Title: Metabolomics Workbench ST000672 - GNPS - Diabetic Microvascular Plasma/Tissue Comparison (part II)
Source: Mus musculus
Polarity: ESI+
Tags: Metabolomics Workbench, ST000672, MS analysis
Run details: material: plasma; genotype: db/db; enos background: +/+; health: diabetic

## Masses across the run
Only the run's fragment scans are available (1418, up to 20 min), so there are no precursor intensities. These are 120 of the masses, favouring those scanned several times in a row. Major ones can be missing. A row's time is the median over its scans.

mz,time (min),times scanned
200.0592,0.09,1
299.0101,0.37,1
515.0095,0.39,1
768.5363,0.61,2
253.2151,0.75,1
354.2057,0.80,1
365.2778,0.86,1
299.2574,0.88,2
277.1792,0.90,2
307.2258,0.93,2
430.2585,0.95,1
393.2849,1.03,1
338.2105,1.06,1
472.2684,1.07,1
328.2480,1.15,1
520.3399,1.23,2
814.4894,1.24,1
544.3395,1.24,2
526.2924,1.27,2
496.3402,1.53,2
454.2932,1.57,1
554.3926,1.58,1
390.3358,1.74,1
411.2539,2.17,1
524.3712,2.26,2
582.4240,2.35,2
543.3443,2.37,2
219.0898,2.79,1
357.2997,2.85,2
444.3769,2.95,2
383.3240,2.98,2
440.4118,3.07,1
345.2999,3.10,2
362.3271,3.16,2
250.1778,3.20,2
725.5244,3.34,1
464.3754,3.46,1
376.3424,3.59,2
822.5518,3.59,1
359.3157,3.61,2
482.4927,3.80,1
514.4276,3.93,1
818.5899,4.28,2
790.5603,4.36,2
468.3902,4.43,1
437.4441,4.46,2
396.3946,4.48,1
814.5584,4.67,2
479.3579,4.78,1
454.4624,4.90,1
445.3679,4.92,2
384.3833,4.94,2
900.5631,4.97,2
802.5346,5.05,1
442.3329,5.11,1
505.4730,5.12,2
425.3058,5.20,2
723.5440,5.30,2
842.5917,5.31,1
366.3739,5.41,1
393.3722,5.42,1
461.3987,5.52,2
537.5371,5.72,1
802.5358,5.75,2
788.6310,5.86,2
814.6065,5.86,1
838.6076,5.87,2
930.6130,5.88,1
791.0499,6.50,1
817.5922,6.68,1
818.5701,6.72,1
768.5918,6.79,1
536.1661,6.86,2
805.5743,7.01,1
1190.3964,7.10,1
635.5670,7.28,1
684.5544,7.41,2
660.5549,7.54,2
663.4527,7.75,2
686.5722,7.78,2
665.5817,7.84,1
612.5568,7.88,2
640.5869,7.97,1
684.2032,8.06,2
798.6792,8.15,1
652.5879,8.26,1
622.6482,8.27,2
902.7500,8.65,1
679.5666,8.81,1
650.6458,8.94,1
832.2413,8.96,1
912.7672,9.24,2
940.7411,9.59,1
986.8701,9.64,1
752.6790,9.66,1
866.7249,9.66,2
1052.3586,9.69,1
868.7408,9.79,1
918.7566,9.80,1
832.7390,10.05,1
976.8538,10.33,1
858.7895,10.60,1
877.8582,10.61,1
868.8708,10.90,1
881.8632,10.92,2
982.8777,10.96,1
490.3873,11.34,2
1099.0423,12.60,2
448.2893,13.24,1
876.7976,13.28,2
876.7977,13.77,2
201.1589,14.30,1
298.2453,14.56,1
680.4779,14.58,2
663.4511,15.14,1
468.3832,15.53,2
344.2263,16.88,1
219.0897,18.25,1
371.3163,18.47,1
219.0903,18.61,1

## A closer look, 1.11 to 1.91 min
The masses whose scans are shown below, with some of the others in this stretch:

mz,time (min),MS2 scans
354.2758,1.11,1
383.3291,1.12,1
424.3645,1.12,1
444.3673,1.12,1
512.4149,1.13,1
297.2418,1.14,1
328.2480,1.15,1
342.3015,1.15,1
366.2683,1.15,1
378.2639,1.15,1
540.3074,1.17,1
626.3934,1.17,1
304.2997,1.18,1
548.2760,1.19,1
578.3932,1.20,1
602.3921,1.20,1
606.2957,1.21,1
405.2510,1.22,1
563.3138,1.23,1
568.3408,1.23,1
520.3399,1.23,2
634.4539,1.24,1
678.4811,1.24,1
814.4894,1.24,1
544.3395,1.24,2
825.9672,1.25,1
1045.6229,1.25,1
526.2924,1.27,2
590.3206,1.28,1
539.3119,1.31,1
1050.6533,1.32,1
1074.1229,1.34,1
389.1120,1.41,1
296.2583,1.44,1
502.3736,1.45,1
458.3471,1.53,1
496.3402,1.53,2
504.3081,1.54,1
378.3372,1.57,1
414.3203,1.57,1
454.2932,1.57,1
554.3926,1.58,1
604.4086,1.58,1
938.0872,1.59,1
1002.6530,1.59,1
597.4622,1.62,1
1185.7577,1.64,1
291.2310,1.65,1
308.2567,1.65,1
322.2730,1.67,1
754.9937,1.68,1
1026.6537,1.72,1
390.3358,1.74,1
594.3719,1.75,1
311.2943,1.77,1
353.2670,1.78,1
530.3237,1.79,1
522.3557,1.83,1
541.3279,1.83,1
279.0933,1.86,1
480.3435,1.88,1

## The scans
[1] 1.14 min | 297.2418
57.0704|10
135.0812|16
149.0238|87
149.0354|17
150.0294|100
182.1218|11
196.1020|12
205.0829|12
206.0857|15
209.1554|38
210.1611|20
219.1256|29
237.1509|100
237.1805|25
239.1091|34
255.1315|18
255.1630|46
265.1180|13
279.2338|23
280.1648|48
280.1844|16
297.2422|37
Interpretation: Tentative composition C18H33O3+. A better scan would help confirm this. Some main peaks are unassigned, so the spectrum may be mixed.

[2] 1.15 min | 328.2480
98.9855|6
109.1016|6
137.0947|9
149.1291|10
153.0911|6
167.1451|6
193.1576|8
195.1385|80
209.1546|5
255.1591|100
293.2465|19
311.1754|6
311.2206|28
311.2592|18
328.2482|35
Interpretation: Ranked ion formulas (unconfirmed): C18H34NO4+ 0.88. Under C18H34NO4+: peaks explained: 311.2206 C18H31O4+, 255.1591 C14H23O4+, 209.1546 C13H21O2+, 195.1385 C12H19O2+, 153.0911 C9H13O2+, 109.1016 C8H13+.

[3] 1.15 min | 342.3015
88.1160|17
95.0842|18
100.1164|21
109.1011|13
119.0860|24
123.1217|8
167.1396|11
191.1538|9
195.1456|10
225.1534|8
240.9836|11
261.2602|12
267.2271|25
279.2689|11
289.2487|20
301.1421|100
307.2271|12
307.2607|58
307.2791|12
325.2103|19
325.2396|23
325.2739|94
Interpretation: Tentative composition C20H40NO3+.

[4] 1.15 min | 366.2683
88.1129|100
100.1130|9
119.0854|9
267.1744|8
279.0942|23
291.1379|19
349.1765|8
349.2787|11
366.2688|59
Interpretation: Small ions: 119.0854 C9H11+, 100.1130 C6H14N+, 88.1129 C5H14N+.

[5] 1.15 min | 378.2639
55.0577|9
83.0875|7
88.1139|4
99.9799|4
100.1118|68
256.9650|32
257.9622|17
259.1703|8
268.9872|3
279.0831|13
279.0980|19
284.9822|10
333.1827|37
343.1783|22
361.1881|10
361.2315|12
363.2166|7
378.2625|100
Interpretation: Tentative composition C22H36NO4+. A better scan would help confirm this.

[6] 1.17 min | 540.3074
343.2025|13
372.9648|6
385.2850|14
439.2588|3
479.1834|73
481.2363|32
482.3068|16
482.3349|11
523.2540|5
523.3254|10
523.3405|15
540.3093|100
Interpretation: Tentative composition C26H48NNaO7P+. A better scan would help confirm this.

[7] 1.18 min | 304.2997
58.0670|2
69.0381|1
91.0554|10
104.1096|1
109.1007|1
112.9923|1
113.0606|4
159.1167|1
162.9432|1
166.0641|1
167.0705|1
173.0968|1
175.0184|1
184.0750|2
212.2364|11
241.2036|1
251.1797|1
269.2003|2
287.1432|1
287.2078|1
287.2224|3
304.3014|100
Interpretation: Ion formula C21H38N+; adduct and structure open. A better scan would help confirm this.

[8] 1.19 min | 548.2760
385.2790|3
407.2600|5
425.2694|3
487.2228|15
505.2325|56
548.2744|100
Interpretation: A weak lead: LPE 22:6, C27H44NO7P, [M+Na]+.
Peak formulas, by exact mass:
  m/z 487.2228 C25H37NaO6P+ (C2H7NO lost)
  m/z 505.2325 C25H39NaO7P+ (C2H5N lost)
  m/z 548.2744 C27H44NNaO7P+ (precursor)

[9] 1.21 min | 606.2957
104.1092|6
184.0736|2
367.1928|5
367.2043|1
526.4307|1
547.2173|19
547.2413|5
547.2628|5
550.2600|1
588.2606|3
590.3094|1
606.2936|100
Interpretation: Ion formula C30H50KNO7P+; adduct and structure open. Another ion of the same compound would help confirm this.

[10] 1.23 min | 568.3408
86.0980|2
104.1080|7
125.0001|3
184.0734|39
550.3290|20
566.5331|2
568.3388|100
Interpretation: lysophosphatidylcholine; LPC 22:6; C30H50NO7P; [M+H]+. The chain is known only by its carbons and double bonds.
Peak formulas, by exact mass:
  m/z 104.1080 C5H14NO+
  m/z 125.0001 C2H6O4P+
  m/z 184.0734 C5H15NO4P+
  m/z 550.3290 C30H49NO6P+ (H2O lost)
  m/z 568.3388 C30H51NO7P+ (precursor)

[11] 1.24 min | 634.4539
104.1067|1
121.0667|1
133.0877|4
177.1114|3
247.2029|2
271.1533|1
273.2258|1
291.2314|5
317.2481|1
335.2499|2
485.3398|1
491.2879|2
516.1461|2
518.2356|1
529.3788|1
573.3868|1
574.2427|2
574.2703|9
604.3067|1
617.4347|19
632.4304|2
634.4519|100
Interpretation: Tentative composition C33H64NO10+.

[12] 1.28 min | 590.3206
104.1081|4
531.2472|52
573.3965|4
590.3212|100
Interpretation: Comes out with scan 10, and together they fit one molecule, C30H50NO7P, as [M+H]+ there and [M+Na]+ here. Likely the lipid LPC 22:6 (C30H50NO7P, [M+Na]+).
Peak formulas, by exact mass:
  m/z 104.1081 C5H14NO+
  m/z 531.2472 C27H41NaO7P+ (C3H9N lost)
  m/z 590.3212 C30H50NNaO7P+ (precursor)

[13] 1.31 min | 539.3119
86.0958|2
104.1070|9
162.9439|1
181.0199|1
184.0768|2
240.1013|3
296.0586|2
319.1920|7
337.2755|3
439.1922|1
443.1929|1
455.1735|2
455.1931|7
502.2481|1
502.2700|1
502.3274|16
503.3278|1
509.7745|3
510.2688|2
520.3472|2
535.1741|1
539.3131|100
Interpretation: Small ions: 104.1070 C5H14NO+, 86.0958 C5H12N+.

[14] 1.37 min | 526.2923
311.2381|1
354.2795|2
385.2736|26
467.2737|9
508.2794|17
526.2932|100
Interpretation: Appears at about the same time as scan 8, and together they fit one molecule, C27H44NO7P, as [M+Na]+ there and [M+H]+ here. Level 3: LPE 22:6 | C27H44NO7P | [M+H]+.
Peak formulas, by exact mass:
  m/z 311.2381 C22H31O+
  m/z 526.2932 C27H45NO7P+ (precursor)

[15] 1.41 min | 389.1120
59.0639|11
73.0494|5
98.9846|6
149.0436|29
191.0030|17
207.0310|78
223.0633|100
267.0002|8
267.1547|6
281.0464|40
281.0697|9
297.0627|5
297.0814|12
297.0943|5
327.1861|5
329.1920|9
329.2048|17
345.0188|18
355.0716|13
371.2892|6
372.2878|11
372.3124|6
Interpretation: Reads as siloxane background ion.

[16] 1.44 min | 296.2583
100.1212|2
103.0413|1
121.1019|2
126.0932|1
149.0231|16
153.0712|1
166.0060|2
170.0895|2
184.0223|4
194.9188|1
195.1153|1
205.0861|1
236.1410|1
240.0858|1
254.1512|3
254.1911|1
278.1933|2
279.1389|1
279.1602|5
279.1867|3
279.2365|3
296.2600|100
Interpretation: Tentative composition C18H34NO2+.

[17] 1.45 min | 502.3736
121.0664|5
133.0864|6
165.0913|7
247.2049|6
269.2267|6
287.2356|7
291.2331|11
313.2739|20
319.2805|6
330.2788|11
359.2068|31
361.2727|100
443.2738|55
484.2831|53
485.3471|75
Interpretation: Tentative composition C27H52NO7+. A better scan would help confirm this.

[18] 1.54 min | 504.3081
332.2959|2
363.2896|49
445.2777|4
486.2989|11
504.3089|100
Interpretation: LPE 20:3, C25H46NO7P, [M+H]+; lysophosphatidylethanolamine by its class-specific fragments. The chain is known only by its carbons and double bonds.
Peak formulas, by exact mass:
  m/z 332.2959 C22H38NO+ (C3H9O6P lost)
  m/z 363.2896 C23H39O3+ (C2H8NO4P lost)
  m/z 486.2989 C25H45NO6P+ (H2O lost)
  m/z 504.3089 C25H47NO7P+ (precursor)

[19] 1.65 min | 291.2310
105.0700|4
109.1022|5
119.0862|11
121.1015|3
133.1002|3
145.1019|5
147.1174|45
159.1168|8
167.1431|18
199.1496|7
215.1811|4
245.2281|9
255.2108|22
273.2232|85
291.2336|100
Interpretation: Ion formula C19H31O2+; adduct and structure open.
Peak formulas, by exact mass:
  m/z 105.0700 C8H9+ (C11H22O2 lost)
  m/z 109.1022 C8H13+ (C11H18O2 lost)
  m/z 119.0862 C9H11+ (C10H20O2 lost)
  m/z 121.1015 C9H13+ (C10H18O2 lost)
  m/z 145.1019 C11H13+ (C8H18O2 lost)
  m/z 147.1174 C11H15+ (C8H16O2 lost)
  m/z 159.1168 C12H15+ (C7H16O2 lost)
  m/z 167.1431 C11H19O+ (C8H12O lost)
  m/z 215.1811 C16H23+ (C3H8O2 lost)
  m/z 245.2281 C18H29+ (CH2O2 lost)
  m/z 255.2108 C19H27+ (2 H2O lost)
  m/z 273.2232 C19H29O+ (H2O lost)
  m/z 291.2336 C19H31O2+ (precursor)

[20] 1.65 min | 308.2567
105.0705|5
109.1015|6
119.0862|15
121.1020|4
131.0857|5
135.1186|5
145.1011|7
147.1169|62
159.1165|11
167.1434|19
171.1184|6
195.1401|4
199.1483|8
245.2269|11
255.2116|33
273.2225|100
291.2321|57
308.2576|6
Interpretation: Ion formula C19H34NO2+; adduct and structure open.
Peak formulas, by exact mass:
  m/z 105.0705 C8H9+
  m/z 109.1015 C8H13+ (C11H21NO2 lost)
  m/z 119.0862 C9H11+ (C10H23NO2 lost)
  m/z 121.1020 C9H13+ (C10H21NO2 lost)
  m/z 131.0857 C10H11+
  m/z 145.1011 C11H13+
  m/z 147.1169 C11H15+ (C8H19NO2 lost)
  m/z 159.1165 C12H15+
  m/z 167.1434 C11H19O+ (C8H15NO lost)
  m/z 245.2269 C18H29+ (CH5NO2 lost)
  m/z 255.2116 C19H27+ (2 H2O + NH3 lost)
  m/z 273.2225 C19H29O+ (H2O + NH3 lost)
  m/z 291.2321 C19H31O2+ (NH3 lost)
  m/z 308.2576 C19H34NO2+ (precursor)

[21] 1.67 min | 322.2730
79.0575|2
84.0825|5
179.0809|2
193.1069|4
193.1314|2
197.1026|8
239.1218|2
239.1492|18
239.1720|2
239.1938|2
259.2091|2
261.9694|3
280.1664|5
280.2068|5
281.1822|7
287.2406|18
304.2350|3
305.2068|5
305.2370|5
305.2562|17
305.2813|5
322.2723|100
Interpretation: No annotation.

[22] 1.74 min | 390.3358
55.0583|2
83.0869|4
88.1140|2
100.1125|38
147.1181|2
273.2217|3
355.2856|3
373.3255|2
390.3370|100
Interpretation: Ion formula C25H44NO2+; adduct and structure open. Class: Steroids and steroid derivatives.
Possible structures for C25H43NO2 [M+H]+ (probability):
  CC12CCC(=O)CC1CCC1C2CCC2(C)C(OCCCCCCN)CCC12 (0.20)
  none of these (0.80)
Peak formulas, by exact mass:
  m/z 100.1125 C6H14N+
  m/z 147.1181 C11H15+
  m/z 273.2217 C19H29O+ (C6H15NO lost)
  m/z 390.3370 C25H44NO2+ (precursor)

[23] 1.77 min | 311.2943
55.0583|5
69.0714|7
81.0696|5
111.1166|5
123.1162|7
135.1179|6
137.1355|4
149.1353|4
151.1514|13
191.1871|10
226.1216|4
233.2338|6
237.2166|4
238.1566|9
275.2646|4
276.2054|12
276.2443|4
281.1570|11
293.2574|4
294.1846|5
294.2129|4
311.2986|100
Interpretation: Small ions: 111.1166 C8H15+, 81.0696 C6H9+.

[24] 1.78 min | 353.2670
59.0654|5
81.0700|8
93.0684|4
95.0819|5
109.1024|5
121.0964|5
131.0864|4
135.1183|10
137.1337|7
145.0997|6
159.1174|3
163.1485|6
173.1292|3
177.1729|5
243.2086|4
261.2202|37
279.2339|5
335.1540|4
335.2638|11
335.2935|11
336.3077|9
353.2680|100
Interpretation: Tentative composition C21H37O4+.

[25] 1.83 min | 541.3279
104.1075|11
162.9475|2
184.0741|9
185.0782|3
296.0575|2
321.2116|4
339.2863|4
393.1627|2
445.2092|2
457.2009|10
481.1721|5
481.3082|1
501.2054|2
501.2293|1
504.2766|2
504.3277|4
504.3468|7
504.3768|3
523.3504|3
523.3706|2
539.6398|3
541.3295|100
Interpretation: Precursor loses C2H4O2 to 481.3082. Small ions: 104.1075 C5H14NO+.

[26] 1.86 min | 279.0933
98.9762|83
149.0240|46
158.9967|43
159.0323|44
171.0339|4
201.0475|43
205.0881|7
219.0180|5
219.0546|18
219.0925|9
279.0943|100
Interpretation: Ion formula C18H16OP+; adduct and structure open. Some main peaks are unassigned, so the spectrum may be mixed.

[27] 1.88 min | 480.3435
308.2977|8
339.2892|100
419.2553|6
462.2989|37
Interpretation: Tentative composition C24H51NO6P+.
Peak formulas, by exact mass:
  m/z 339.2892 C21H39O3+

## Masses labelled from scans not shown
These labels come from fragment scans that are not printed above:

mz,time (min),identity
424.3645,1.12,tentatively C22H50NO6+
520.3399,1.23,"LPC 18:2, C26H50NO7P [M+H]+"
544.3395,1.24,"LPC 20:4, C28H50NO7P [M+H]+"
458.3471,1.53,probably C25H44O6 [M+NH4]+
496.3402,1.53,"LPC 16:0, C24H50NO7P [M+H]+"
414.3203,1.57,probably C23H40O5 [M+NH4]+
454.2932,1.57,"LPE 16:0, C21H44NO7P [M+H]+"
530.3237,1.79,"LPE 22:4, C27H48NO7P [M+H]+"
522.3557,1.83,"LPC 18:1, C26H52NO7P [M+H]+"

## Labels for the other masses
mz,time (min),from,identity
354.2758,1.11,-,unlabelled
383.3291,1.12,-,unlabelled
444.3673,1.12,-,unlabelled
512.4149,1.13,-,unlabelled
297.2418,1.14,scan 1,tentatively C18H33O3+ (the spectrum may be mixed)
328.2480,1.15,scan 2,unlabelled
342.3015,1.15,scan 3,tentatively C20H40NO3+
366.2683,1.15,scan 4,unlabelled
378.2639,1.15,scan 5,tentatively C22H36NO4+
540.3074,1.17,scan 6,tentatively C26H48NNaO7P+
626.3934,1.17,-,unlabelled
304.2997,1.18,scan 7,probably C21H38N+
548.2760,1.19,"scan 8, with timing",probably [M+Na]+ of the molecule that gives 526.2924 (LPE 22:6)
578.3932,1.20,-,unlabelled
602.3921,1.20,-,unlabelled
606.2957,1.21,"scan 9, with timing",probably [M+K]+ of the molecule that gives 568.3408 (LPC 22:6)
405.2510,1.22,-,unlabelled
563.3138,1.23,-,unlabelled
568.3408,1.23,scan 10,"LPC 22:6, C30H50NO7P [M+H]+"
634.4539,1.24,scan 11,tentatively C33H64NO10+
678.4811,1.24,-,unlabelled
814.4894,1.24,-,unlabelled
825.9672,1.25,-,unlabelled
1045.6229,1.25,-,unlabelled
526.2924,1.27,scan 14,"LPE 22:6, C27H44NO7P [M+H]+"
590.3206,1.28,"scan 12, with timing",probably [M+Na]+ of the molecule that gives 568.3408 (LPC 22:6)
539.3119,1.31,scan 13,unlabelled
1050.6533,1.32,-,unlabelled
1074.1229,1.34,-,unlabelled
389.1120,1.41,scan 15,probably a siloxane background ion
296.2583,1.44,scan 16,tentatively C18H34NO2+
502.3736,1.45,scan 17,tentatively C27H52NO7+
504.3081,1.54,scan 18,"LPE 20:3, C25H46NO7P [M+H]+"
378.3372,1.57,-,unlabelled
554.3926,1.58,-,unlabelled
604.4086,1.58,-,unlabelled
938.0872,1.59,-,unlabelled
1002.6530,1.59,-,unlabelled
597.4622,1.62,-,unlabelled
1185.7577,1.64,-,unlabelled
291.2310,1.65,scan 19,C19H31O2+
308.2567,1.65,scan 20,C19H34NO2+
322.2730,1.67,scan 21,unlabelled
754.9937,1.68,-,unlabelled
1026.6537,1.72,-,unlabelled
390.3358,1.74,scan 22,C25H44NO2+
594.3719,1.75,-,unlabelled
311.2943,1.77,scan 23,unlabelled
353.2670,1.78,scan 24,tentatively C21H37O4+
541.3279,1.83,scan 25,unlabelled
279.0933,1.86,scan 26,probably C18H16OP+ (the spectrum may be mixed)
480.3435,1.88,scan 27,tentatively C24H51NO6P+

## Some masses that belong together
- At 1.23 min, 3 masses probably come from one molecule, LPC 22:6 (C30H50NO7P): 568.3408 [M+H]+, 590.3206 [M+Na]+ and 606.2957 [M+K]+.
- At 1.27 min, 2 masses probably come from one molecule, LPE 22:6 (C27H44NO7P): 526.2924 [M+H]+ and 548.2760 [M+Na]+.